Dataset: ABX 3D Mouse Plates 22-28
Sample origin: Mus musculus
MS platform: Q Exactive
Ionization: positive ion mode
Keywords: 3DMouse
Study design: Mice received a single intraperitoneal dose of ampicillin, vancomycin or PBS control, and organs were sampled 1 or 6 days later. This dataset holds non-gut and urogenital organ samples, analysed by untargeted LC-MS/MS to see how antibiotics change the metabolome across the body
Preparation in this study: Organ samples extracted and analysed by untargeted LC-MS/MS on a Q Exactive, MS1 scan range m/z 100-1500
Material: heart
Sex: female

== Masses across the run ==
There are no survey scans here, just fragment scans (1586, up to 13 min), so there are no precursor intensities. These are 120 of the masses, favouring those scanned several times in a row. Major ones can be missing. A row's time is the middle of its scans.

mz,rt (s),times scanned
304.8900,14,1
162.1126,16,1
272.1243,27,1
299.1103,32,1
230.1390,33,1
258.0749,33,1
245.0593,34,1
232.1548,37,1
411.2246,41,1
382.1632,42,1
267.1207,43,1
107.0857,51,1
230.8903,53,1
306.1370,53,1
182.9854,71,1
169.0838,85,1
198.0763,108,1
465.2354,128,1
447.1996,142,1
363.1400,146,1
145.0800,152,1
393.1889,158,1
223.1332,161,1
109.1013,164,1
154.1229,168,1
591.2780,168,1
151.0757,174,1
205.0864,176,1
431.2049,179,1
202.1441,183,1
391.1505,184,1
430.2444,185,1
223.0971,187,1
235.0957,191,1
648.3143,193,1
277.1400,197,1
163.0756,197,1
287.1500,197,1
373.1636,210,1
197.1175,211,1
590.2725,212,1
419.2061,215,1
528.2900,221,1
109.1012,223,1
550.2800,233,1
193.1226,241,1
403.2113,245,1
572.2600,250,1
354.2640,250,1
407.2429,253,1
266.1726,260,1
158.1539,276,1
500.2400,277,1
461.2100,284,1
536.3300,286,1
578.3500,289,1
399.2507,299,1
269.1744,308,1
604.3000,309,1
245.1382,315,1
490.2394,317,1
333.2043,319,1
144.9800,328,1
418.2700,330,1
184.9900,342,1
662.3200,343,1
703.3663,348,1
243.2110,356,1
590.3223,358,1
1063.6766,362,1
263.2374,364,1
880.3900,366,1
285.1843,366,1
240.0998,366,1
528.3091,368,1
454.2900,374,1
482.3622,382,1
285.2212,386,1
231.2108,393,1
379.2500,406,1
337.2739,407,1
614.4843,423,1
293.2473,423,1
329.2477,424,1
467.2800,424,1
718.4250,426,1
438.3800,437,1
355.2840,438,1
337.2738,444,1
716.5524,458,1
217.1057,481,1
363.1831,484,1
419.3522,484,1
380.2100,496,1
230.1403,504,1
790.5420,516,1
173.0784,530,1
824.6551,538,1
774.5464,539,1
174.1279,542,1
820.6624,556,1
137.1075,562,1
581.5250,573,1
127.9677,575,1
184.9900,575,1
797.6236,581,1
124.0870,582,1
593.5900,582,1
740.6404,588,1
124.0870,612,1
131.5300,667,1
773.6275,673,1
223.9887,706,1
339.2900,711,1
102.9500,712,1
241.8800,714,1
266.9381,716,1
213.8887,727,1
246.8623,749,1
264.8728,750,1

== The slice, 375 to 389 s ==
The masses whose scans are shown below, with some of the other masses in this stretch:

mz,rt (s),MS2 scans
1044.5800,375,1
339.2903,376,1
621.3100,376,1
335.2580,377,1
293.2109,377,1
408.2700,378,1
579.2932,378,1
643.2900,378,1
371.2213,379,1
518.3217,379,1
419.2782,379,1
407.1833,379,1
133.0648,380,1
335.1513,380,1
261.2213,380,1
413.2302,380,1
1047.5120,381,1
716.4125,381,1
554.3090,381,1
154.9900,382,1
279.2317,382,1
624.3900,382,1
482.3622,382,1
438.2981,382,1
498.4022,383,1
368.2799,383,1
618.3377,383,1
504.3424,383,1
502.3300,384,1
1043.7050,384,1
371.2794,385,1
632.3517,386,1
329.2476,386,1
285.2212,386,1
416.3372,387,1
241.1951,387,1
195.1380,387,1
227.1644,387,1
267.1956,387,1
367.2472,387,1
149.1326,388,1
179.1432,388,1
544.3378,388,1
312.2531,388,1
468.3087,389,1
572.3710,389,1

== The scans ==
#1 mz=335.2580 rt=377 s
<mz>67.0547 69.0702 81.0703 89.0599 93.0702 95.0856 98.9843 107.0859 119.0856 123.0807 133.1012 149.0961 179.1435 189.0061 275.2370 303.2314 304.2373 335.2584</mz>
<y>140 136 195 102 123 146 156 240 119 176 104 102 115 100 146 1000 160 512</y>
Likely formula C21H34O3 ([M+H]+, ion C21H35O3+). Estimated probability 0.83.
Peak formulas, by exact mass:
67.0547 C5H7+
69.0702 C5H9+
81.0703 C6H9+
93.0702 C7H9+
95.0856 C7H11+
107.0859 C8H11+
119.0856 C9H11+
123.0807 C8H11O+
133.1012 C10H13+
149.0961 C10H13O+ (loss of C11H22O2)
179.1435 C12H19O+ (loss of C9H16O2)
275.2370 C19H31O+ (loss of C2H4O2)
303.2314 C20H31O2+ (loss of CH4O)
335.2584 C21H35O3+ (precursor)

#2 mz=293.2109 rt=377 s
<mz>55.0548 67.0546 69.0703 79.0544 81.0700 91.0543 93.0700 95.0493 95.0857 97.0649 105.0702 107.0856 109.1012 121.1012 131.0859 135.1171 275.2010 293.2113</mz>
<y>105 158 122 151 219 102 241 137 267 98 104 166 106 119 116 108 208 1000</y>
Composition C18H29O3+; not identified further. Estimated probability 1.00. Likely class: Fatty Acyls.
Peak formulas, by exact mass:
55.0548 C4H7+
67.0546 C5H7+
69.0703 C5H9+
79.0544 C6H7+
81.0700 C6H9+
91.0543 C7H7+
93.0700 C7H9+
95.0493 C6H7O+ (loss of C12H22O2)
95.0857 C7H11+ (loss of C11H18O3)
97.0649 C6H9O+ (loss of C12H20O2)
105.0702 C8H9+ (loss of C10H20O3)
107.0856 C8H11+ (loss of C10H18O3)
109.1012 C8H13+ (loss of C10H16O3)
121.1012 C9H13+ (loss of C9H16O3)
131.0859 C10H11+ (loss of C8H18O3)
135.1171 C10H15+ (loss of C8H14O3)
275.2010 C18H27O2+ (loss of H2O)
293.2113 C18H29O3+ (precursor)

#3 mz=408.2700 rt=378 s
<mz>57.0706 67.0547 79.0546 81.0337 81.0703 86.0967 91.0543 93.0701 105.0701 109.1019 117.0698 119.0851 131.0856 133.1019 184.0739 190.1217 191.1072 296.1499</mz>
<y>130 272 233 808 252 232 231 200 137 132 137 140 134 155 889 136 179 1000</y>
Low-mass fragments fit 133.1019 C10H13+, 131.0856 C10H11+, 119.0851 C9H11+, 117.0698 C9H9+, 109.1019 C8H13+, 105.0701 C8H9+, 93.0701 C7H9+, 91.0543 C7H7+, 86.0967 C5H12N+, 81.0703 C6H9+, 81.0337 C5H5O+, 79.0546 C6H7+, 67.0547 C5H7+, 57.0706 C4H9+.

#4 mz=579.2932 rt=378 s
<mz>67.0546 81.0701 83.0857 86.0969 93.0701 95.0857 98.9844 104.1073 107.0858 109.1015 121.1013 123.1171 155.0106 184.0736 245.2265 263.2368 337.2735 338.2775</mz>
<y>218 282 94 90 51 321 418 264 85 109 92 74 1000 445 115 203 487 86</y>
Low-mass fragments fit 123.1171 C9H15+, 121.1013 C9H13+, 109.1015 C8H13+, 107.0858 C8H11+, 104.1073 C5H14NO+, 95.0857 C7H11+, 93.0701 C7H9+, 86.0969 C5H12N+, 83.0857 C6H11+, 81.0701 C6H9+, 67.0546 C5H7+.

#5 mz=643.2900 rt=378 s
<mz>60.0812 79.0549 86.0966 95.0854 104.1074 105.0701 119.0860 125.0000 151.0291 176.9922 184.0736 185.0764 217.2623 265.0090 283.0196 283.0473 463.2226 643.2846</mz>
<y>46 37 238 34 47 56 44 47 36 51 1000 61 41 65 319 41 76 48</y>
Low-mass fragments fit 105.0701 C8H9+, 86.0966 C5H12N+.

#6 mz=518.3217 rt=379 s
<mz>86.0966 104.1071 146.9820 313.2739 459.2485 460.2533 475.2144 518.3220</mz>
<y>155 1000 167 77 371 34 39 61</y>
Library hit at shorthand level: LPC 16:0 | C24H50NO7P | [M+Na]+. (lysophosphatidylcholine).
Peak formulas, by exact mass:
86.0966 C5H12N+
104.1071 C5H14NO+
146.9820 C2H5NaO4P+
313.2739 C19H37O3+
459.2485 C21H41NaO7P+ (loss of C3H9N)
518.3220 C24H50NNaO7P+ (precursor)

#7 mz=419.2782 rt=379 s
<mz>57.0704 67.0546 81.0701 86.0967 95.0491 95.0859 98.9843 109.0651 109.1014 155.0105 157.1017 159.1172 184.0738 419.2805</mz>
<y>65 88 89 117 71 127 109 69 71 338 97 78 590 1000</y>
Low-mass fragments fit 159.1172 C12H15+, 157.1017 C12H13+, 109.1014 C8H13+, 109.0651 C7H9O+, 95.0859 C7H11+, 95.0491 C6H7O+, 86.0967 C5H12N+, 81.0701 C6H9+, 67.0546 C5H7+, 57.0704 C4H9+.

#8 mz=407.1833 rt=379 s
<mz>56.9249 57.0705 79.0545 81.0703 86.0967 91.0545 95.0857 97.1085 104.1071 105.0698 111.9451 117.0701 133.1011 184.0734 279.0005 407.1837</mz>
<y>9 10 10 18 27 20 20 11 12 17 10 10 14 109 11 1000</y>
Low-mass fragments fit 133.1011 C10H13+, 117.0701 C9H9+, 105.0698 C8H9+, 104.1071 C5H14NO+, 95.0857 C7H11+, 91.0545 C7H7+, 86.0967 C5H12N+, 81.0703 C6H9+, 79.0545 C6H7+, 57.0705 C4H9+.

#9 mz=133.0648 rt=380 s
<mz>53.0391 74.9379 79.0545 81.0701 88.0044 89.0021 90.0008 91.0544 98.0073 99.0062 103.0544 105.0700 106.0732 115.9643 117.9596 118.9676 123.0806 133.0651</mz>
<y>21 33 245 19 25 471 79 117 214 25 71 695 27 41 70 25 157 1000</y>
Composition C9H9O+; not identified further. Estimated probability 1.00. Likely class: Benzene and substituted derivatives. Possibly formed in the source.
Peak formulas, by exact mass:
79.0545 C6H7+ (loss of C3H2O)
91.0544 C7H7+ (loss of C2H2O)
103.0544 C8H7+ (loss of CH2O)
105.0700 C8H9+ (loss of CO)
133.0651 C9H9O+ (precursor)

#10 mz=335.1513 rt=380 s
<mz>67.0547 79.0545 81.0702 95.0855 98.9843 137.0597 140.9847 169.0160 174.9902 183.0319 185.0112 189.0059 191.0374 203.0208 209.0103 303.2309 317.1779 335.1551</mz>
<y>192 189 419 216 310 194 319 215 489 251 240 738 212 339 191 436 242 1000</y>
Probably not a sample metabolite as such: nickel adduct ion, NiC16H27N3O+. This scan alone may not settle the call. Estimated probability 0.77.

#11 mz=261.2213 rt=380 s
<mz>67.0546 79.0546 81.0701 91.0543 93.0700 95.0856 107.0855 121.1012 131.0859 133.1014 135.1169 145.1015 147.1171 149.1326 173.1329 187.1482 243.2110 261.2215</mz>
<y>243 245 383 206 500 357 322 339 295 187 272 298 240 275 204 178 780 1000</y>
A weak lead: FA 18:3, C18H30O2, [M+H-H2O]+. Estimated probability 0.54.
Peak formulas, by exact mass:
67.0546 C5H7+ (loss of C13H22O)
79.0546 C6H7+ (loss of C12H22O)
81.0701 C6H9+ (loss of C12H20O)
91.0543 C7H7+ (loss of C11H22O)
93.0700 C7H9+ (loss of C11H20O)
95.0856 C7H11+ (loss of C11H18O)
107.0855 C8H11+ (loss of C10H18O)
121.1012 C9H13+ (loss of C9H16O)
131.0859 C10H11+ (loss of C8H18O)
133.1014 C10H13+ (loss of C8H16O)
135.1169 C10H15+ (loss of C8H14O)
145.1015 C11H13+ (loss of C7H16O)
147.1171 C11H15+ (loss of C7H14O)
149.1326 C11H17+ (loss of C7H12O)
173.1329 C13H17+ (loss of C5H12O)
187.1482 C14H19+ (loss of C4H10O)
243.2110 C18H27+ (loss of H2O)
261.2215 C18H29O+ (precursor)

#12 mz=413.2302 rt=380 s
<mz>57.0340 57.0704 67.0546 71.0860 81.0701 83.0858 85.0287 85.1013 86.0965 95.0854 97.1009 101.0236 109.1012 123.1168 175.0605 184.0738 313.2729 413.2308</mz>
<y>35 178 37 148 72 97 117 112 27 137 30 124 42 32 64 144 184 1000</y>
Low-mass fragments fit 123.1168 C9H15+, 109.1012 C8H13+, 101.0236 C4H5O3+, 97.1009 C7H13+, 95.0854 C7H11+, 86.0965 C5H12N+, 85.1013 C6H13+, 85.0287 C4H5O2+, 83.0858 C6H11+, 81.0701 C6H9+, 71.0860 C5H11+, 67.0546 C5H7+, 57.0704 C4H9+, 57.0340 C3H5O+.

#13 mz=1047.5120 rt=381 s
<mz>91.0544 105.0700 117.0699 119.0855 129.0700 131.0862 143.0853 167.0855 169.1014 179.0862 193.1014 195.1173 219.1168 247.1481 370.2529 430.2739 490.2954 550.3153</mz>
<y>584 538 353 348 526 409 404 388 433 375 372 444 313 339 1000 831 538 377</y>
Low-mass fragments fit 169.1014 C13H13+, 143.0853 C11H11+, 131.0862 C10H11+, 129.0700 C10H9+, 119.0855 C9H11+, 117.0699 C9H9+, 105.0700 C8H9+, 91.0544 C7H7+.

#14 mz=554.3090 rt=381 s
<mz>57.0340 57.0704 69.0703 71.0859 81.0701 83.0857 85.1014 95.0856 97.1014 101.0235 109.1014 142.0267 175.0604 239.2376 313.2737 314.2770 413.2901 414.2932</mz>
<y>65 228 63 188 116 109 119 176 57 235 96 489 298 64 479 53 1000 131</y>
Likely the lipid PE 20:1;O2 (C25H48NO10P, [M+H]+). Estimated probability 0.83.
Peak formulas, by exact mass:
57.0340 C3H5O+
57.0704 C4H9+
69.0703 C5H9+
71.0859 C5H11+
81.0701 C6H9+
83.0857 C6H11+
85.1014 C6H13+
95.0856 C7H11+
97.1014 C7H13+
101.0235 C4H5O3+
109.1014 C8H13+
142.0267 C2H9NO4P+
175.0604 C7H11O5+
239.2376 C16H31O+
313.2737 C19H37O3+
413.2901 C23H41O6+ (loss of C2H8NO4P)

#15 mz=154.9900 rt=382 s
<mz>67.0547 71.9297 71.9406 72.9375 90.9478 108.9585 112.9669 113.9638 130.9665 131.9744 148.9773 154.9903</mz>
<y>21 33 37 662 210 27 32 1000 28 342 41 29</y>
Reads as inorganic or metal-containing ion. Estimated probability 0.80.

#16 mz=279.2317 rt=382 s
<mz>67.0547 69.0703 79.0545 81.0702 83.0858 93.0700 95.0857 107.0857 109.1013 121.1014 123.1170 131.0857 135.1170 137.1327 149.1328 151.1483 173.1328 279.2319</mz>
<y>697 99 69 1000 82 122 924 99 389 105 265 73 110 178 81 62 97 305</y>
Appears at about the same time as scan 11, and together they fit one molecule, C18H30O2, as [M+H-H2O]+ there and [M+H]+ here. That would make the ion C18H31O2+.
Peak formulas, by exact mass:
67.0547 C5H7+
69.0703 C5H9+
79.0545 C6H7+
81.0702 C6H9+ (loss of C12H22O2)
83.0858 C6H11+ (loss of C12H20O2)
93.0700 C7H9+ (loss of C11H22O2)
95.0857 C7H11+ (loss of C11H20O2)
107.0857 C8H11+ (loss of C10H20O2)
109.1013 C8H13+ (loss of C10H18O2)
121.1014 C9H13+ (loss of C9H18O2)
123.1170 C9H15+ (loss of C9H16O2)
131.0857 C10H11+
135.1170 C10H15+ (loss of C8H16O2)
137.1327 C10H17+ (loss of C8H14O2)
149.1328 C11H17+ (loss of C7H14O2)
151.1483 C11H19+ (loss of C7H12O2)
279.2319 C18H31O2+ (precursor)

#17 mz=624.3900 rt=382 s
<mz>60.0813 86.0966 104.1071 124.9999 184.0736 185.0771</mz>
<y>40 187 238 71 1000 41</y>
A weak lead: PC 22:1;O2, C30H58NO10P, [M+H]+. Estimated probability 0.93.
Peak formulas, by exact mass:
60.0813 C3H10N+
86.0966 C5H12N+
104.1071 C5H14NO+
124.9999 C2H6O4P+
184.0736 C5H15NO4P+

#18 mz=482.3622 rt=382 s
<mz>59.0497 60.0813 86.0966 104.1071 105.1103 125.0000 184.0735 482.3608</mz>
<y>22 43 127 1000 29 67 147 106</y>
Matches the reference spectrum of LPC O-16:0: C24H52NO6P, ion [M+H]+. The spectrum gives chain length, not branching or attachment site. Compound class: ether lysophosphatidylcholine.
Peak formulas, by exact mass:
60.0813 C3H10N+
86.0966 C5H12N+
104.1071 C5H14NO+
125.0000 C2H6O4P+
184.0735 C5H15NO4P+
482.3608 C24H53NO6P+ (precursor)

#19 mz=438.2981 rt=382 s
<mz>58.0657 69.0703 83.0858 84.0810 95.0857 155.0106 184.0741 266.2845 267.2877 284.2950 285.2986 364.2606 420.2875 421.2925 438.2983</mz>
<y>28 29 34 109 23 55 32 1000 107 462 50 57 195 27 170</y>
[M+H]+ of LPE O-16:1, C21H44NO6P; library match, given at the level the spectrum supports. Class: ether lysophosphatidylethanolamine.
Peak formulas, by exact mass:
83.0858 C6H11+
84.0810 C5H10N+
95.0857 C7H11+
155.0106 C3H8O5P+
266.2845 C18H36N+ (loss of C3H9O6P)
284.2950 C18H38NO+ (loss of C3H7O5P)
364.2606 C18H39NO4P+ (loss of C3H6O2)
420.2875 C21H43NO5P+ (loss of H2O)
438.2983 C21H45NO6P+ (precursor)

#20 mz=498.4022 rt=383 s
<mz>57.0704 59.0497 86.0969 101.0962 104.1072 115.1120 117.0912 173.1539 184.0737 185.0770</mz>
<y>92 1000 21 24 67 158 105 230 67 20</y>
Likely formula C25H52O8 ([M+NH4]+, ion C25H56NO8+). This scan alone may not settle the call. Estimated probability 0.75.
Chance of each structure for C25H52O8 [M+NH4]+:
CCCCOCC(C)OCC(C)OCC(C)OCC(C)OCC(C)OCC(C)OCC(C)O: 0.18
CCCCOC(C)COC(C)COC(C)COC(C)COC(C)COC(C)COC(C)CO: 0.05
other: 0.77
Peak formulas, by exact mass:
57.0704 C4H9+
59.0497 C3H7O+
115.1120 C7H15O+
117.0912 C6H13O2+
173.1539 C10H21O2+

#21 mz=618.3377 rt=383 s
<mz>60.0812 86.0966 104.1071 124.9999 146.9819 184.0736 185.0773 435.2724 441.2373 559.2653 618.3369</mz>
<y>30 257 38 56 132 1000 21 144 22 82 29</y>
Composition C28H54NNaO10P+; not identified further. Estimated probability 0.95. Likely class: Glycerophospholipids.
Peak formulas, by exact mass:
86.0966 C5H12N+
146.9819 C2H5NaO4P+
435.2724 C23H40NaO6+ (loss of C5H14NO4P)
559.2653 C25H45NaO10P+ (loss of C3H9N)
618.3369 C28H54NNaO10P+ (precursor)

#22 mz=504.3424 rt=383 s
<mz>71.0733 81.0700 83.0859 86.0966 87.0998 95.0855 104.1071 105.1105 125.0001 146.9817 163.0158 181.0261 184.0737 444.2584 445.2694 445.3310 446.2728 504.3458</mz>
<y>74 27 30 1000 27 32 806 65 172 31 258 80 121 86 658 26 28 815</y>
Elutes with scan 18, and together they fit one molecule, C24H52NO6P, as [M+H]+ there and [M+Na]+ here. Likely the lipid LPC O-16:0 (C24H52NO6P, [M+Na]+). Another ion of the same compound would help confirm this. Estimated probability 0.78.
Peak formulas, by exact mass:
86.0966 C5H12N+
104.1071 C5H14NO+
445.2694 C21H43NaO6P+ (loss of C3H9N)
504.3458 C24H52NNaO6P+ (precursor)

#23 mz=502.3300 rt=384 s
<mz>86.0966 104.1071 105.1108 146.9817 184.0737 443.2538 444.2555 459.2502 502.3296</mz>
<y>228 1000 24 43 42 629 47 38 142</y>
Likely formula C24H50NO6P ([M+Na]+, ion C24H50NNaO6P+). Estimated probability 1.00. Likely class: Glycerophospholipids.
Peak formulas, by exact mass:
86.0966 C5H12N+
104.1071 C5H14NO+
146.9817 C2H5NaO4P+
443.2538 C21H41NaO6P+ (loss of C3H9N)
502.3296 C24H50NNaO6P+ (precursor)

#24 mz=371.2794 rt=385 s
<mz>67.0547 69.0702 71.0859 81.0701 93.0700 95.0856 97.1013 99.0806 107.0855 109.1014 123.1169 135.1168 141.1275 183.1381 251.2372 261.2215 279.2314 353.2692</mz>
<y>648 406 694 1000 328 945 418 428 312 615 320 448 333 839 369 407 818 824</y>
A weak lead: MG 18:2;O, C21H38O5, [M+H]+. Estimated probability 0.55.
Peak formulas, by exact mass:
67.0547 C5H7+
69.0702 C5H9+
71.0859 C5H11+
81.0701 C6H9+
93.0700 C7H9+
95.0856 C7H11+
97.1013 C7H13+
99.0806 C6H11O+
107.0855 C8H11+
109.1014 C8H13+
123.1169 C9H15+
135.1168 C10H15+
141.1275 C9H17O+
183.1381 C11H19O2+ (loss of C10H20O3)
251.2372 C17H31O+ (loss of C4H8O4)
261.2215 C18H29O+
279.2314 C18H31O2+ (loss of C3H8O3)
353.2692 C21H37O4+ (loss of H2O)

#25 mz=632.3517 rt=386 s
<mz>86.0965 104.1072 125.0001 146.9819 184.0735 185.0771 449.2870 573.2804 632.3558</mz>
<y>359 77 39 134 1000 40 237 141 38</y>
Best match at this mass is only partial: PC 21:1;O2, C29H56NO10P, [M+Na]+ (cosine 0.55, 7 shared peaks). Neutral losses: C3H9N to 573.2804. Low-mass fragments fit 104.1072 C5H14NO+, 86.0965 C5H12N+.

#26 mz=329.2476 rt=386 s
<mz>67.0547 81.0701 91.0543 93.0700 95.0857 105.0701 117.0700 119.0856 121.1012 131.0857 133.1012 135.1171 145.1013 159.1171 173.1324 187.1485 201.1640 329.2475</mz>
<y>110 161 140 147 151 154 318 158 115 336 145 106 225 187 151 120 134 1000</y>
Likely the lipid FA 22:5;O (C22H34O3, [M+H-H2O]+). Estimated probability 0.84.
Peak formulas, by exact mass:
67.0547 C5H7+
81.0701 C6H9+
91.0543 C7H7+
93.0700 C7H9+
95.0857 C7H11+
105.0701 C8H9+
117.0700 C9H9+
119.0856 C9H11+
121.1012 C9H13+
131.0857 C10H11+ (loss of C12H22O2)
133.1012 C10H13+ (loss of C12H20O2)
135.1171 C10H15+ (loss of C12H18O2)
145.1013 C11H13+ (loss of C11H20O2)
159.1171 C12H15+ (loss of C10H18O2)
173.1324 C13H17+ (loss of C9H16O2)
187.1485 C14H19+ (loss of C8H14O2)
201.1640 C15H21+ (loss of C7H12O2)
329.2475 C22H33O2+ (precursor)

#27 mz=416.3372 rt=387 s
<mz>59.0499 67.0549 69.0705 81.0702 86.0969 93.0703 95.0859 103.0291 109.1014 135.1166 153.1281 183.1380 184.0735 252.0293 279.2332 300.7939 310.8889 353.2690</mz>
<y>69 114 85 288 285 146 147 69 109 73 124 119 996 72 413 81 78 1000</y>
Low-mass fragments fit 153.1281 C10H17O+, 135.1166 C10H15+, 109.1014 C8H13+, 95.0859 C7H11+, 93.0703 C7H9+, 86.0969 C5H12N+, 81.0702 C6H9+, 69.0705 C5H9+, 67.0549 C5H7+, 59.0499 C3H7O+.

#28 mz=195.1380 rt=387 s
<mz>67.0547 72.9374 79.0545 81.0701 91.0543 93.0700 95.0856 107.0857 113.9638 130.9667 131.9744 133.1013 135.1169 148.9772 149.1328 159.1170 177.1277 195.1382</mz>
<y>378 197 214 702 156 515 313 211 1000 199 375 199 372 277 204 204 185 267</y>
Likely formula C12H18O2 ([M+H]+, ion C12H19O2+). Estimated probability 0.93. Likely class: Lactones.
Peak formulas, by exact mass:
67.0547 C5H7+ (loss of C7H12O2)
79.0545 C6H7+ (loss of C6H12O2)
81.0701 C6H9+ (loss of C6H10O2)
91.0543 C7H7+ (loss of C5H12O2)
93.0700 C7H9+ (loss of C5H10O2)
95.0856 C7H11+ (loss of C5H8O2)
107.0857 C8H11+ (loss of C4H8O2)
133.1013 C10H13+ (loss of C2H6O2)
135.1169 C10H15+ (loss of C2H4O2)
149.1328 C11H17+ (loss of CH2O2)
159.1170 C12H15+ (loss of 2 H2O)
177.1277 C12H17O+ (loss of H2O)
195.1382 C12H19O2+ (precursor)

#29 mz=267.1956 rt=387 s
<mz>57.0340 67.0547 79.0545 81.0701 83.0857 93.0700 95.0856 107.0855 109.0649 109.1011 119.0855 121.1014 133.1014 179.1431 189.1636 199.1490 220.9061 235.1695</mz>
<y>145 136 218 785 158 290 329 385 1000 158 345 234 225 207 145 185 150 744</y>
A weak lead: FA 15:3;O methyl ester, C16H26O3, [M+H]+. Estimated probability 0.57.
Peak formulas, by exact mass:
57.0340 C3H5O+
67.0547 C5H7+
79.0545 C6H7+ (loss of C10H20O3)
81.0701 C6H9+ (loss of C10H18O3)
83.0857 C6H11+ (loss of C10H16O3)
93.0700 C7H9+ (loss of C9H18O3)
95.0856 C7H11+ (loss of C9H16O3)
107.0855 C8H11+ (loss of C8H16O3)
109.0649 C7H9O+ (loss of C9H18O2)
109.1011 C8H13+ (loss of C8H14O3)
119.0855 C9H11+ (loss of C7H16O3)
121.1014 C9H13+ (loss of C7H14O3)
133.1014 C10H13+ (loss of C6H14O3)
179.1431 C12H19O+ (loss of C4H8O2)
189.1636 C14H21+ (loss of C2H6O3)
199.1490 C15H19+
235.1695 C15H23O2+ (loss of CH4O)

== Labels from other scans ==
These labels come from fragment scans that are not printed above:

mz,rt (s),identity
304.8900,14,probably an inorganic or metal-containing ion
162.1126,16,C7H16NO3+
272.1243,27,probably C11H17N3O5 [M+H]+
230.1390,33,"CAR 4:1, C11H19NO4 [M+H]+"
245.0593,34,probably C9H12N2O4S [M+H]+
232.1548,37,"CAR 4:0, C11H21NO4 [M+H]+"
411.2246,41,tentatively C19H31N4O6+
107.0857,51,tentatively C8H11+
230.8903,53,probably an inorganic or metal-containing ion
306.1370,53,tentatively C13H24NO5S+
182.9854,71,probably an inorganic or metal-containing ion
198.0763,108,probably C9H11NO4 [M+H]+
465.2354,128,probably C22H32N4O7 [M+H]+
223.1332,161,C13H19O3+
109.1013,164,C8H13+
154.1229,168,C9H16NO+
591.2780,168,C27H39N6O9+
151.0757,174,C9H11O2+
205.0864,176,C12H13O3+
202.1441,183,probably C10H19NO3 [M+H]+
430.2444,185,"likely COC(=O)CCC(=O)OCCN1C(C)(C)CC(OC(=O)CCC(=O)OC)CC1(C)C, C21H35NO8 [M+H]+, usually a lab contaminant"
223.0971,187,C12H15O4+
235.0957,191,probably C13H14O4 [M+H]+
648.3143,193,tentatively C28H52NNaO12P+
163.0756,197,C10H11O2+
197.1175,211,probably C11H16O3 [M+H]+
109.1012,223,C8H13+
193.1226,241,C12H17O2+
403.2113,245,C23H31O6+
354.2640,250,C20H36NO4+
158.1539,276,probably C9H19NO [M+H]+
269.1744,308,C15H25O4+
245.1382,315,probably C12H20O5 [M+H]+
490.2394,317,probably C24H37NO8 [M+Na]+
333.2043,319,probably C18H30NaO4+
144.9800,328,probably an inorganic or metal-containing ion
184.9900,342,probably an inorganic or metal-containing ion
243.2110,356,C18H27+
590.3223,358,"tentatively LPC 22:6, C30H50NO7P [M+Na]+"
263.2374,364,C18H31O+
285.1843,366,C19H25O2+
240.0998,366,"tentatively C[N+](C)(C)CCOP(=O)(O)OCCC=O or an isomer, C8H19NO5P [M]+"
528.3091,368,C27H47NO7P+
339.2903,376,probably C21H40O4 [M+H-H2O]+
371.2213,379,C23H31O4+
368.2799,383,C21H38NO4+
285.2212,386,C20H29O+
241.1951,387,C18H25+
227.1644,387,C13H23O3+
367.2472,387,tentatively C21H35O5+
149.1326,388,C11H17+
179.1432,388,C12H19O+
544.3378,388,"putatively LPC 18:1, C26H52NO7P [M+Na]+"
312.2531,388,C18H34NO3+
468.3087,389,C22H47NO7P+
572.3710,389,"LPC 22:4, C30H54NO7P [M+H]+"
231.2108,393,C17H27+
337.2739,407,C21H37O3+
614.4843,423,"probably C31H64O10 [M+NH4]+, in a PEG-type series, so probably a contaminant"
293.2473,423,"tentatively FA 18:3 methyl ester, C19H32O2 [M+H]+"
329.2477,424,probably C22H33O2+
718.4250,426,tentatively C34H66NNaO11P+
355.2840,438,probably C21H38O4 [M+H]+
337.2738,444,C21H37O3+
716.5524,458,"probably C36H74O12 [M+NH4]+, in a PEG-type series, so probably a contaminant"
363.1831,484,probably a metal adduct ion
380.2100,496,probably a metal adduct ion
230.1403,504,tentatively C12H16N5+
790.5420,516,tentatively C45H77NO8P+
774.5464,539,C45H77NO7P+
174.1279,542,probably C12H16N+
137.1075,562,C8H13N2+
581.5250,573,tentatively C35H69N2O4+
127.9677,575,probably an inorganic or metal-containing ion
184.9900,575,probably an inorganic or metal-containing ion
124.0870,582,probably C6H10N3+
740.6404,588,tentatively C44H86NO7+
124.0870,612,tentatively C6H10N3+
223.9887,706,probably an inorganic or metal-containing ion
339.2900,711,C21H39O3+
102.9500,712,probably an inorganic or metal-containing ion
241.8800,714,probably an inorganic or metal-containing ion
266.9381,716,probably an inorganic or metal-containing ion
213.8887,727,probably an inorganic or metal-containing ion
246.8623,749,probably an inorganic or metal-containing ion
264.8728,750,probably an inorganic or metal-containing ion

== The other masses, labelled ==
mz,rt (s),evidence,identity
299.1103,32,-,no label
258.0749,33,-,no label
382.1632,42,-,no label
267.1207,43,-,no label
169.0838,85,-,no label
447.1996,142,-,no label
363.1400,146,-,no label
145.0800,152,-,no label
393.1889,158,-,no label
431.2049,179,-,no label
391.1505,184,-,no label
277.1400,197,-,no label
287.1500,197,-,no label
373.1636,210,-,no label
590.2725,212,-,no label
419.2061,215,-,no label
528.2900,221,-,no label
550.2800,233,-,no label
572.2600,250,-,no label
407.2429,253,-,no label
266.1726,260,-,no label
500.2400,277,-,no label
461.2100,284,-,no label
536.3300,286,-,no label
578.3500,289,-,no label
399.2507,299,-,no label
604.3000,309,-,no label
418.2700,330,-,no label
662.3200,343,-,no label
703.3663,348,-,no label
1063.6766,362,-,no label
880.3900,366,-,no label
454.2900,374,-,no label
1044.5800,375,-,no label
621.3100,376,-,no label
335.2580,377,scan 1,probably C21H34O3 [M+H]+
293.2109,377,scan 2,C18H29O3+
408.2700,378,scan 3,no label
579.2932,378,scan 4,no label
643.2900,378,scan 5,no label
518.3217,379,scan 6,"putatively LPC 16:0, C24H50NO7P [M+Na]+"
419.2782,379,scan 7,no label
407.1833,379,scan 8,no label
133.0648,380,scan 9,C9H9O+
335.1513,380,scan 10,probably a nickel adduct ion
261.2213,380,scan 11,"tentatively FA 18:3, C18H30O2 [M+H-H2O]+"
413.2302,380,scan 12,no label
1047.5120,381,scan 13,no label
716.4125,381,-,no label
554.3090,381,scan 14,"likely PE 20:1;O2, C25H48NO10P [M+H]+"
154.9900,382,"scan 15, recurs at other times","probably an inorganic or metal-containing ion (perhaps background, or a peak's tail)"
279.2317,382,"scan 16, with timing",probably [M+H]+ of the molecule that gives 261.2213 (tentatively FA 18:3)
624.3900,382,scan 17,"tentatively PC 22:1;O2, C30H58NO10P [M+H]+"
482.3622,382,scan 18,"putatively LPC O-16:0, C24H52NO6P [M+H]+"
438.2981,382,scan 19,"putatively LPE O-16:1, C21H44NO6P [M+H]+"
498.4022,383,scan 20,probably C25H52O8 [M+NH4]+
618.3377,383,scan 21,C28H54NNaO10P+
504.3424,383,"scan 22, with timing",probably [M+Na]+ of the molecule that gives 482.3622 (putatively LPC O-16:0)
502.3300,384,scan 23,probably C24H50NO6P [M+Na]+
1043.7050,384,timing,probably [2M+H]+ of the molecule that gives 544.3378 (putatively LPC 18:1)
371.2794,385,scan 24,"tentatively MG 18:2;O, C21H38O5 [M+H]+"
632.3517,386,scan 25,no label
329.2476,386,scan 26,"likely FA 22:5;O, C22H34O3 [M+H-H2O]+"
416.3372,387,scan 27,no label
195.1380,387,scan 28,probably C12H18O2 [M+H]+
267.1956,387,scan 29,"tentatively FA 15:3;O methyl ester, C16H26O3 [M+H]+"
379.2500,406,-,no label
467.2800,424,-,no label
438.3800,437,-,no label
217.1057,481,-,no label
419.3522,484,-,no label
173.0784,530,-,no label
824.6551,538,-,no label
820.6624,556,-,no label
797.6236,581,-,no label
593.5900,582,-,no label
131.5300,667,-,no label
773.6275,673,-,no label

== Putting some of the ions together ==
- At 380 s, 2 masses probably come from one molecule, tentatively FA 18:3 (C18H30O2): 261.2213 [M+H-H2O]+ and 279.2317 [M+H]+.
- At 382 s, 2 masses probably come from one molecule, putatively LPC O-16:0 (C24H52NO6P): 482.3622 [M+H]+ and 504.3424 [M+Na]+.
- At 388 s, 2 masses probably come from one molecule, putatively LPC 18:1 (C26H52NO7P): 544.3378 [M+Na]+ and 1043.7050 [2M+H]+.